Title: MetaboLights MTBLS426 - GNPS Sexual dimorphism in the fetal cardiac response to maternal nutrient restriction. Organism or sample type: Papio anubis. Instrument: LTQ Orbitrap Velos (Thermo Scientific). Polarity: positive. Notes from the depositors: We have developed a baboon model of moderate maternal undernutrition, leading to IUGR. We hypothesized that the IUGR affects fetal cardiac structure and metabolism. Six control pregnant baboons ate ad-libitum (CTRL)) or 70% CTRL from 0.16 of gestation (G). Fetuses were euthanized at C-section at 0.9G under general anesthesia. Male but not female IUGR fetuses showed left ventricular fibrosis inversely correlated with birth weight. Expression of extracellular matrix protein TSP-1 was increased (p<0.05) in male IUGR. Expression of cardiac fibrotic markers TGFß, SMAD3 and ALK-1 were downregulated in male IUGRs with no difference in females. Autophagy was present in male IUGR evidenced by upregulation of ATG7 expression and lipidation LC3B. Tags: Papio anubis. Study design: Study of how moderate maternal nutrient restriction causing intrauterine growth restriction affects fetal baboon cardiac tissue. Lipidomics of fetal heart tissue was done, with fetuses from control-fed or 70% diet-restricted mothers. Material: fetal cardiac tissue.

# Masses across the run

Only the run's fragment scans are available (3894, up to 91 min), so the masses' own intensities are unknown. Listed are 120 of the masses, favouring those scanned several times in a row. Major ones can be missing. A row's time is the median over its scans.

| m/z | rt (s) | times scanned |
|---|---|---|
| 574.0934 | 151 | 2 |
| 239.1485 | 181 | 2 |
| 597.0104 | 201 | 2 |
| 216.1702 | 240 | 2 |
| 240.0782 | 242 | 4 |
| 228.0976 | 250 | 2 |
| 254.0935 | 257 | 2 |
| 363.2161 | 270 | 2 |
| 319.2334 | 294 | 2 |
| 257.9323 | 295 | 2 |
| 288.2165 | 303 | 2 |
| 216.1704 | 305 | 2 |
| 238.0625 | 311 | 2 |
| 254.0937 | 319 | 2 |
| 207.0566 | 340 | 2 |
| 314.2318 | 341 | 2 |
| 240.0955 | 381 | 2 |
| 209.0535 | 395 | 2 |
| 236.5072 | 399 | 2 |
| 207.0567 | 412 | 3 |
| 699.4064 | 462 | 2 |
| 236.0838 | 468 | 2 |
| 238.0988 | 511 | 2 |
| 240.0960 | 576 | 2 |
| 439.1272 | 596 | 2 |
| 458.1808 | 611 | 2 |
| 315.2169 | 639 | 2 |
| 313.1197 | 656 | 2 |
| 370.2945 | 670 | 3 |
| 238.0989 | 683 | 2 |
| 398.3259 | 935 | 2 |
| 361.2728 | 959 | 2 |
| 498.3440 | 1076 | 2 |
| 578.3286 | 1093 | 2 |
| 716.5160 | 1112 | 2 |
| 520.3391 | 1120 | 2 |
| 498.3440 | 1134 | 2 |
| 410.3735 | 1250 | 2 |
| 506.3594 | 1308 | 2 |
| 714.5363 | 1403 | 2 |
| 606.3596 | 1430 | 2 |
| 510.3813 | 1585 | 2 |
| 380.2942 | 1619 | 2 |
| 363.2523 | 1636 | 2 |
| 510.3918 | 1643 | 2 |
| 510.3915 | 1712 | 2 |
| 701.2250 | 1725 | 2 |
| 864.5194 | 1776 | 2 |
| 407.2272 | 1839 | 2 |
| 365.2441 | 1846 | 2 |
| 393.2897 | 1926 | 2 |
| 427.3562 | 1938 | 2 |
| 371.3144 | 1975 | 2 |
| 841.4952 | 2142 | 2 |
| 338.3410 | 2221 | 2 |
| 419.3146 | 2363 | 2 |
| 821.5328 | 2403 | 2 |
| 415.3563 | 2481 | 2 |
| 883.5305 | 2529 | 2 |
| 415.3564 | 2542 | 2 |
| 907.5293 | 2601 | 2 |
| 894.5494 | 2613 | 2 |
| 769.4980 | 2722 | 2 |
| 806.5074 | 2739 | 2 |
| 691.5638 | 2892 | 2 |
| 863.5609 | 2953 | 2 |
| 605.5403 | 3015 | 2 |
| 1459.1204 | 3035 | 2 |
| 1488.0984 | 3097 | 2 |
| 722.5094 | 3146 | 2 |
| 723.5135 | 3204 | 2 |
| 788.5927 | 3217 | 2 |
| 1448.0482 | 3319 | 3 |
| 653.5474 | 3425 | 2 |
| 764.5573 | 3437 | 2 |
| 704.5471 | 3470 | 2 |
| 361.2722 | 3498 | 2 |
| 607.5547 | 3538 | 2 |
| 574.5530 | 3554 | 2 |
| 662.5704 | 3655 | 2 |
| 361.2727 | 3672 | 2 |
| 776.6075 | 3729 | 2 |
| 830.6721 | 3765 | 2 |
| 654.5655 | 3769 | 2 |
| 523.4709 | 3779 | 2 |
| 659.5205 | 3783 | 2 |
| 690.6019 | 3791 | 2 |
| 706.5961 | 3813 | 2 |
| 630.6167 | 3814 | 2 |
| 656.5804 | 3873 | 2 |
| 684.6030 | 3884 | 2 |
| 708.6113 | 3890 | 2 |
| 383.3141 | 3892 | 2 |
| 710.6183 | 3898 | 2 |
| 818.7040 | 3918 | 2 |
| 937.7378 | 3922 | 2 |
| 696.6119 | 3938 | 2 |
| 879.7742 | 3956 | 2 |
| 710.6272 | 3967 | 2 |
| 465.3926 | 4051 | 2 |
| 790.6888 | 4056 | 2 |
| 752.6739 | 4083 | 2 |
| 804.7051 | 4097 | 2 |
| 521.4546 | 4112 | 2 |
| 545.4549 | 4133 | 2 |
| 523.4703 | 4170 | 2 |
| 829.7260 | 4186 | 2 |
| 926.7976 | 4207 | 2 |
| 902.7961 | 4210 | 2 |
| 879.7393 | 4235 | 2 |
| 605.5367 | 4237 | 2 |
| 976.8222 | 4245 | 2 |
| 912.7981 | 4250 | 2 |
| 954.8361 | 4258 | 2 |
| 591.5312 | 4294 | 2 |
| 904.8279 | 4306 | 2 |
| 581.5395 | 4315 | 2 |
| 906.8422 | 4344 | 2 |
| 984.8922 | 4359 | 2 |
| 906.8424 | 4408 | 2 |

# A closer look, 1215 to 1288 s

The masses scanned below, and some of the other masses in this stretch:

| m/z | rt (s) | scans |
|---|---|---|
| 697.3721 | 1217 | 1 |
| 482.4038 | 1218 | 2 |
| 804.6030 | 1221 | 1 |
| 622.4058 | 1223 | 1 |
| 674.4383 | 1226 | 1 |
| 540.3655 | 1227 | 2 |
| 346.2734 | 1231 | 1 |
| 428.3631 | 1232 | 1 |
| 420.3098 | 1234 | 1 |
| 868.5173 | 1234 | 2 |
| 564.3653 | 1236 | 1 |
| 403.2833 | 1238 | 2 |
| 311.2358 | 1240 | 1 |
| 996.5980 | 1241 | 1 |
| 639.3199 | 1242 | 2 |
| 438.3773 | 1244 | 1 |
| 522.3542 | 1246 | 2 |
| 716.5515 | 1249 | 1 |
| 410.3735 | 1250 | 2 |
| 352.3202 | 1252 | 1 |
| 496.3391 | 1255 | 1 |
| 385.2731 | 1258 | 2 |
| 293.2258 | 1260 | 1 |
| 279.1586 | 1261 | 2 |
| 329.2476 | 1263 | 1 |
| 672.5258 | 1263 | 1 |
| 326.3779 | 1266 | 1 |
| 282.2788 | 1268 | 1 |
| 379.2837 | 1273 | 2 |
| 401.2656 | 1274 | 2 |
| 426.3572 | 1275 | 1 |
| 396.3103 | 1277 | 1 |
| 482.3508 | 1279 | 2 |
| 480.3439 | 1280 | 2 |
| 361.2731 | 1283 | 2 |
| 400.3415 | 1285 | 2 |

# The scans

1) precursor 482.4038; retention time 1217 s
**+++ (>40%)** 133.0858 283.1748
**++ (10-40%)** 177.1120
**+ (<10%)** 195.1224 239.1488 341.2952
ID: Ion C25H56NO7+, likely [M+NH4]+ of C25H52O7; structure open. Confidence 0.90. Likely class: Organooxygen compounds.
Candidates for C25H52O7 [M+NH4]+, with the chance of each: CCCCCCCCCCCCCOCCOCCOCCOCCOCCOCCO, p=0.24; CCCCCCCCCCCC(C)OCCOCCOCCOCCOCCOCCO (in silico), p=0.08; other, p=0.68
Peak formulas, by exact mass: 283.1748 C12H27O7+ (loss of C13H29N); 239.1488 C10H23O6+; 195.1224 C8H19O5+

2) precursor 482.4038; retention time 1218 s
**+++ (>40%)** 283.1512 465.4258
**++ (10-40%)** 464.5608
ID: The ion is C25H56NO7+. A better scan would help confirm this. Much of the strong signal is not assigned to this ion.

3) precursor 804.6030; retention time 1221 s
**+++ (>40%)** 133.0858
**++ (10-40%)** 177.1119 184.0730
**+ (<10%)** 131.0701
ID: Tentatively CCCCCCCCCCCCCCOCCOCCOCCOCCOCCOCCOCCOCCOCCOCCOCCOCCOCCO or a related isomer (C40H82O14, [M+NH4]+). Confidence 0.51. Likely class: Organooxygen compounds.
Peak formulas, by exact mass: 177.1119 C8H17O4+; 133.0858 C6H13O3+; 131.0701 C6H11O3+

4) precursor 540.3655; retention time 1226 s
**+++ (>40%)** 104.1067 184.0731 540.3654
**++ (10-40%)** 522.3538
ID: Ion C26H55NO8P+, likely [M+H]+ of C26H54NO8P; structure open. Confidence 0.90. Likely class: Glycerophospholipids.
Peak formulas, by exact mass: 540.3654 C26H55NO8P+ precursor; 522.3538 C26H53NO7P+ (loss of H2O); 184.0731 C5H15NO4P+; 104.1067 C5H14NO+

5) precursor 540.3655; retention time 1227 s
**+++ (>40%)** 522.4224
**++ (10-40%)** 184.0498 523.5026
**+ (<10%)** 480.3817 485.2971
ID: The ion is C26H55NO8P+. A better scan would help confirm this. Much of the strong signal is not assigned to this ion.

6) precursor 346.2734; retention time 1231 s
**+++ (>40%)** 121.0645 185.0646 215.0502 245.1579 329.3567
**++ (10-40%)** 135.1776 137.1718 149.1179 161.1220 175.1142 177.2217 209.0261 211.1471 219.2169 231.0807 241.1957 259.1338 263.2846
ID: Tentative composition C22H36NO2+. Much of the strong signal is not assigned to this ion.

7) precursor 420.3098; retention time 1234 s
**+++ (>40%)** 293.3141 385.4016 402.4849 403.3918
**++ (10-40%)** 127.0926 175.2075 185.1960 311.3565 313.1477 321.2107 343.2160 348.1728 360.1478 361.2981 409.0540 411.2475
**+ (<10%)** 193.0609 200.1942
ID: Tentative composition C25H42NO4+. Much of the strong signal is not assigned to this ion.

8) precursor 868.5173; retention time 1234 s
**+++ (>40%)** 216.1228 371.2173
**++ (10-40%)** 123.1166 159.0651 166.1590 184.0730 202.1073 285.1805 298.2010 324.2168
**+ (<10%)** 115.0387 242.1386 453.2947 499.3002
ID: Fragments with one fitting formula: 166.1590 C11H20N+, 123.1166 C9H15+, 115.0387 C5H7O3+.

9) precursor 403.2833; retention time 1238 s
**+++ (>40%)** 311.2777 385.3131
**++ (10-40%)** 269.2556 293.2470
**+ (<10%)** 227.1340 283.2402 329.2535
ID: Tentative composition C25H39O4+. Much of the strong signal is not assigned to this ion.

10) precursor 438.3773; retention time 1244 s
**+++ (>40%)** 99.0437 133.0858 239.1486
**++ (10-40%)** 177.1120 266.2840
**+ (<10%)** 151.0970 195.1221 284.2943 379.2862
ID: Ion C23H52NO6+, likely [M+NH4]+ of C23H48O6; structure open. Confidence 0.94. Likely class: Organooxygen compounds.
Candidates for C23H48O6 [M+NH4]+, with the chance of each: CCCCCCCCCCCC(C)OCCOCCOCCOCCOCCO (in silico), p=0.14; 2-[2-[2-[2-(2-tridecoxyethoxy)ethoxy]ethoxy]ethoxy]ethanol, CCCCCCCCCCCCCOCCOCCOCCOCCOCCO, p=0.10; other, p=0.76
Peak formulas, by exact mass: 239.1486 C10H23O6+ (loss of C13H29N); 195.1221 C8H19O5+; 151.0970 C6H15O4+; 99.0437 C5H7O2+

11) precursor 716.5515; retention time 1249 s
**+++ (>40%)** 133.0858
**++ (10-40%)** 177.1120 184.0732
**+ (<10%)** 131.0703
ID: Ion C36H78NO12+, likely [M+NH4]+ of C36H74O12; structure open. Confidence 0.97. Likely class: Organooxygen compounds.
Candidates for C36H74O12 [M+NH4]+, with the chance of each: CCCCCCCCCCCCCCOCCOCCOCCOCCOCCOCCOCCOCCOCCOCCOCCO, p=0.52; other, p=0.48
Peak formulas, by exact mass: 177.1120 C8H17O4+; 133.0858 C6H13O3+; 131.0703 C6H11O3+

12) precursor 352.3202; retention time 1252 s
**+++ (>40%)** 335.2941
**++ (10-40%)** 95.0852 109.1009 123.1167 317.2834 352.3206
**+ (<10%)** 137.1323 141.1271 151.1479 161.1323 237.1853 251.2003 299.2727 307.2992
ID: The ion is C22H42NO2+. Confidence 0.99.
Peak formulas, by exact mass: 352.3206 C22H42NO2+ precursor; 335.2941 C22H39O2+ (loss of NH3); 317.2834 C22H37O+ (loss of H2O + NH3); 307.2992 C21H39O+ (loss of CH3NO); 299.2727 C22H35+ (loss of 2 H2O + NH3); 251.2003 C16H27O2+ (loss of C6H15N); 237.1853 C15H25O2+ (loss of C7H17N); 161.1323 C12H17+; 151.1479 C11H19+; 141.1271 C9H17O+; 137.1323 C10H17+; 123.1167 C9H15+; 109.1009 C8H13+; 95.0852 C7H11+

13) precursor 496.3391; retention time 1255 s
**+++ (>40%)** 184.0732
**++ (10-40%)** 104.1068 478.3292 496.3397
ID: LPC 16:0, C24H50NO7P, [M+H]+; lysophosphatidylcholine by its class-specific fragments. Branching and the place of the chain on the backbone are not determined.
Peak formulas, by exact mass: 496.3397 C24H51NO7P+ precursor; 478.3292 C24H49NO6P+ (loss of H2O); 184.0732 C5H15NO4P+; 104.1068 C5H14NO+

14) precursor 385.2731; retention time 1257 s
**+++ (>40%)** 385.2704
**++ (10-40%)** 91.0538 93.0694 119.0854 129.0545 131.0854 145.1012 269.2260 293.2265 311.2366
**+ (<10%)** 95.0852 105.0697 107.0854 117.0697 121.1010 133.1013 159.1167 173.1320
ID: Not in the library, but it fragments like Dehydroeburicoic acid (C=C(CCC(C(=O)O)C1CCC2(C)C3=CCC4C(C)(CCC(O)C4(C)C)C3=CCC12C)C(C)C) offset by -84.0939 = -C6H12. So [M+H]+ of C25H36O3. The link is tentative.
Peak formulas, by exact mass: 385.2704 C25H37O3+ precursor; 311.2366 C22H31O+ (loss of C3H6O2); 293.2265 C22H29+ (loss of C3H8O3); 173.1320 C13H17+; 159.1167 C12H15+; 145.1012 C11H13+; 133.1013 C10H13+; 131.0854 C10H11+; 121.1010 C9H13+; 119.0854 C9H11+; 117.0697 C9H9+; 107.0854 C8H11+; 105.0697 C8H9+; 95.0852 C7H11+; 93.0694 C7H9+; 91.0538 C7H7+

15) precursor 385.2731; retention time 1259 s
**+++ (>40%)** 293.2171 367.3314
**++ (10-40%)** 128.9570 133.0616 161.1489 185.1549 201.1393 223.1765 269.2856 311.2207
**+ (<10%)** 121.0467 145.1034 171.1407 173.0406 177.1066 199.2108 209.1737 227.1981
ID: The ion is C25H37O3+. A better scan would help confirm this. Much of the strong signal is not assigned to this ion.

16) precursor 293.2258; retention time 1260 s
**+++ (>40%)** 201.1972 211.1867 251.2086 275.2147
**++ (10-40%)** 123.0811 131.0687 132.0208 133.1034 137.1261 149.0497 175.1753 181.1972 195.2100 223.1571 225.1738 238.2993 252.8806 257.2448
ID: Neutral losses: H2O to 275.2147.

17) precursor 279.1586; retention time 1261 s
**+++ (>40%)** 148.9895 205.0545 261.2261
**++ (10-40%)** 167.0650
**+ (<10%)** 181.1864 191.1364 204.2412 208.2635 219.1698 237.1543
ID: The ion is C16H23O4+. A better scan would help confirm this. Much of the strong signal is not assigned to this ion.

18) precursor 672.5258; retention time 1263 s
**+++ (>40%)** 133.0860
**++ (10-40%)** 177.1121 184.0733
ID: Tentatively CCCCCCCCCCCCCCOCCOCCOCCOCCOCCOCCOCCOCCOCCOCCO or a related isomer (C34H70O11, [M+NH4]+). Confidence 0.54. Likely class: Organooxygen compounds.
Peak formulas, by exact mass: 177.1121 C8H17O4+; 133.0860 C6H13O3+

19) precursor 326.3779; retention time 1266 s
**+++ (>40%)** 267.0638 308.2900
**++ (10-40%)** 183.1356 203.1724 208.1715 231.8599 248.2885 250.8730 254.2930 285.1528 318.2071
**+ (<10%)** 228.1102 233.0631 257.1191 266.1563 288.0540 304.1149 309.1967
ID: Tentative composition C22H48N+. Much of the strong signal is not assigned to this ion.

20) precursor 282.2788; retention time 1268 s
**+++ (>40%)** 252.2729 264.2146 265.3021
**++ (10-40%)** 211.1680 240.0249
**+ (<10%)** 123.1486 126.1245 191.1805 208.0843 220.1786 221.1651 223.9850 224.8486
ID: Tentative composition C18H36NO+. Much of the strong signal is not assigned to this ion.

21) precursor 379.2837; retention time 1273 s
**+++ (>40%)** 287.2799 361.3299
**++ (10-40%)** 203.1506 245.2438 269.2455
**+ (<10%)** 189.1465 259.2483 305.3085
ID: The ion is C23H39O4+. A better scan would help confirm this. Much of the strong signal is not assigned to this ion.

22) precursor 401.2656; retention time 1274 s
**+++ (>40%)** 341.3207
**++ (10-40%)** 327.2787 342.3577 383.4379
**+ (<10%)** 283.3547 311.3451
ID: The ion is C23H38NaO4+. Another ion of the same compound would help confirm this. Much of the strong signal is not assigned to this ion.

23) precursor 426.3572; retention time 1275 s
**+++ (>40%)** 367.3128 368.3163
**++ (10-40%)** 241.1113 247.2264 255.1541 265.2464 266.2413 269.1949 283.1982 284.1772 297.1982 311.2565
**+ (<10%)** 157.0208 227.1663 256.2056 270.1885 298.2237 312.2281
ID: Tentative composition C25H48NO4+. Much of the strong signal is not assigned to this ion.

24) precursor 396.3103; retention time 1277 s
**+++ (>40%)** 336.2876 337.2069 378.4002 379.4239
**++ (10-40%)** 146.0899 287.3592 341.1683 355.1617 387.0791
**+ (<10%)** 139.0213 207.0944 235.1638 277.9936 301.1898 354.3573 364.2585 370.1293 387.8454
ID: Tentative composition C23H42NO4+. Much of the strong signal is not assigned to this ion.

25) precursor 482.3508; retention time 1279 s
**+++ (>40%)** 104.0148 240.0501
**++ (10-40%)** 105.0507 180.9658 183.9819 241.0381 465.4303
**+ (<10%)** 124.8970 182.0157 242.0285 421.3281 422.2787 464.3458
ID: Tentative composition C24H51NO6P+. The selected precursor is its M+2 isotope peak.

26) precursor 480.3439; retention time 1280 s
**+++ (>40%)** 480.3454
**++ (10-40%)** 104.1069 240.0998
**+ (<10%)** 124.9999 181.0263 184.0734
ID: LPC O-16:1, C24H50NO6P, [M+H]+ (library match). Double-bond position and branching are not determined. (ether lysophosphatidylcholine).
Peak formulas, by exact mass: 480.3454 C24H51NO6P+ precursor; 240.0998 C8H19NO5P+; 184.0734 C5H15NO4P+; 181.0263 C5H10O5P+; 124.9999 C2H6O4P+; 104.1069 C5H14NO+

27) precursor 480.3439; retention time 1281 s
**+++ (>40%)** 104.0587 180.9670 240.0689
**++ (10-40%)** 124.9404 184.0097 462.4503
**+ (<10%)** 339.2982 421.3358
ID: The ion is C24H51NO6P+. A better scan would help confirm this.

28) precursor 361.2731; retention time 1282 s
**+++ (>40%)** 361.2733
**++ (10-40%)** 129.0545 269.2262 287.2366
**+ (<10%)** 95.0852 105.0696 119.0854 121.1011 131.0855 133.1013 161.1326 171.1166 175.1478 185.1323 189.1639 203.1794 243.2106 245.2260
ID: The ion is C23H37O3+. Confidence 1.00.
Peak formulas, by exact mass: 361.2733 C23H37O3+ precursor; 287.2366 C20H31O+ (loss of C3H6O2); 269.2262 C20H29+ (loss of C3H8O3); 245.2260 C18H29+ (loss of C5H8O3); 243.2106 C18H27+ (loss of C5H10O3); 203.1794 C15H23+ (loss of C8H14O3); 189.1639 C14H21+ (loss of C9H16O3); 185.1323 C14H17+ (loss of C9H20O3); 175.1478 C13H19+ (loss of C10H18O3); 171.1166 C13H15+ (loss of C10H22O3); 161.1326 C12H17+; 133.1013 C10H13+; 131.0855 C10H11+; 129.0545 C6H9O3+; 121.1011 C9H13+; 119.0854 C9H11+; 105.0696 C8H9+; 95.0852 C7H11+

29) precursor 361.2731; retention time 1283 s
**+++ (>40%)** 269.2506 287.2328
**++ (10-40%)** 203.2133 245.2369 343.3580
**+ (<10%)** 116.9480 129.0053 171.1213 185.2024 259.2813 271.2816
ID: Tentative composition C23H37O3+. A better scan would help confirm this. Much of the strong signal is not assigned to this ion.

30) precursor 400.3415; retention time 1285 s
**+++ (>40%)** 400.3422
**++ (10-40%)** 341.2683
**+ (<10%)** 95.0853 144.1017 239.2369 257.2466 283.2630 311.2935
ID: The ion is C23H46NO4+. Confidence 1.00.
Peak formulas, by exact mass: 400.3422 C23H46NO4+ precursor; 341.2683 C20H37O4+ (loss of C3H9N); 311.2935 C20H39O2+ (loss of C3H7NO2); 283.2630 C18H35O2+ (loss of C5H11NO2); 257.2466 C16H33O2+ (loss of C7H13NO2); 239.2369 C16H31O+ (loss of C7H15NO3); 144.1017 C7H14NO2+; 95.0853 C7H11+

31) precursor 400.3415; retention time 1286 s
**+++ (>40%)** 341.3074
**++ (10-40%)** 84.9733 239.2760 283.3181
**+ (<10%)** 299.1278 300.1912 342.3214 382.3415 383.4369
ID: Tentative composition C23H46NO4+.

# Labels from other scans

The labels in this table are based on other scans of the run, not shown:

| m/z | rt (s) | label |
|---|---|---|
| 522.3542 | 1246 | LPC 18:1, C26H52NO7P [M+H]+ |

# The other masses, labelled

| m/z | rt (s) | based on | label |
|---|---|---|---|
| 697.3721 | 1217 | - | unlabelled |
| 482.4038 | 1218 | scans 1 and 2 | probably C25H52O7 [M+NH4]+ |
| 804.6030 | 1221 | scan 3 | tentatively CCCCCCCCCCCCCCOCCOCCOCCOCCOCCOCCOCCOCCOCCOCCOCCOCCOCCO or an isomer, C40H82O14 [M+NH4]+, usually a lab contaminant |
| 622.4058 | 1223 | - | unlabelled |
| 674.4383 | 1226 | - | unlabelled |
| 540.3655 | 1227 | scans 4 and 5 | probably C26H54NO8P [M+H]+ |
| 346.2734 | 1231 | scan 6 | tentatively C22H36NO2+ (the spectrum may be mixed) |
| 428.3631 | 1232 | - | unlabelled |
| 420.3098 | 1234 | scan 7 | tentatively C25H42NO4+ (the spectrum may be mixed) |
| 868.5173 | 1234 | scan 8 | unlabelled |
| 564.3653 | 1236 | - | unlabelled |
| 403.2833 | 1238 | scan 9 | tentatively C25H39O4+ (the spectrum may be mixed) |
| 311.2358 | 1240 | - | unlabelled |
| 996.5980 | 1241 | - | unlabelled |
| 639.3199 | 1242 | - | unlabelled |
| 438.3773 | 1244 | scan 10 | probably C23H48O6 [M+NH4]+ |
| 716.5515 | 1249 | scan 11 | probably C36H74O12 [M+NH4]+ |
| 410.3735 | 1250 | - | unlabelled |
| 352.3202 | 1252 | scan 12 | C22H42NO2+ |
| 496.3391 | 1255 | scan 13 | LPC 16:0, C24H50NO7P [M+H]+ |
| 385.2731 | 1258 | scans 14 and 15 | probably C25H36O3 [M+H]+ |
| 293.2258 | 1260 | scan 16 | unlabelled |
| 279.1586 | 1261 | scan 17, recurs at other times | probably C16H23O4+ (the spectrum may be mixed) (perhaps background, or a peak's tail) |
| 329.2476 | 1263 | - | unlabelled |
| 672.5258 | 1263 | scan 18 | tentatively CCCCCCCCCCCCCCOCCOCCOCCOCCOCCOCCOCCOCCOCCOCCO or an isomer, C34H70O11 [M+NH4]+, usually a lab contaminant |
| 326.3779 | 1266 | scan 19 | tentatively C22H48N+ (the spectrum may be mixed) |
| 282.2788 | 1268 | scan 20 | tentatively C18H36NO+ (the spectrum may be mixed) |
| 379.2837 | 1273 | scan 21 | probably C23H39O4+ (the spectrum may be mixed) |
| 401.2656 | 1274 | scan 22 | probably C23H38NaO4+ (the spectrum may be mixed) |
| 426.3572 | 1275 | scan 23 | tentatively C25H48NO4+ (the spectrum may be mixed) |
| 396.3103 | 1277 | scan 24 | tentatively C23H42NO4+ (the spectrum may be mixed) |
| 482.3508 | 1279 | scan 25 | perhaps an isotope peak of C24H51NO6P+ |
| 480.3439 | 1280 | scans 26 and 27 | putatively LPC O-16:1, C24H50NO6P [M+H]+ |
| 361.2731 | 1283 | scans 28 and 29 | C23H37O3+ |
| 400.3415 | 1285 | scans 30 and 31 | C23H46NO4+ |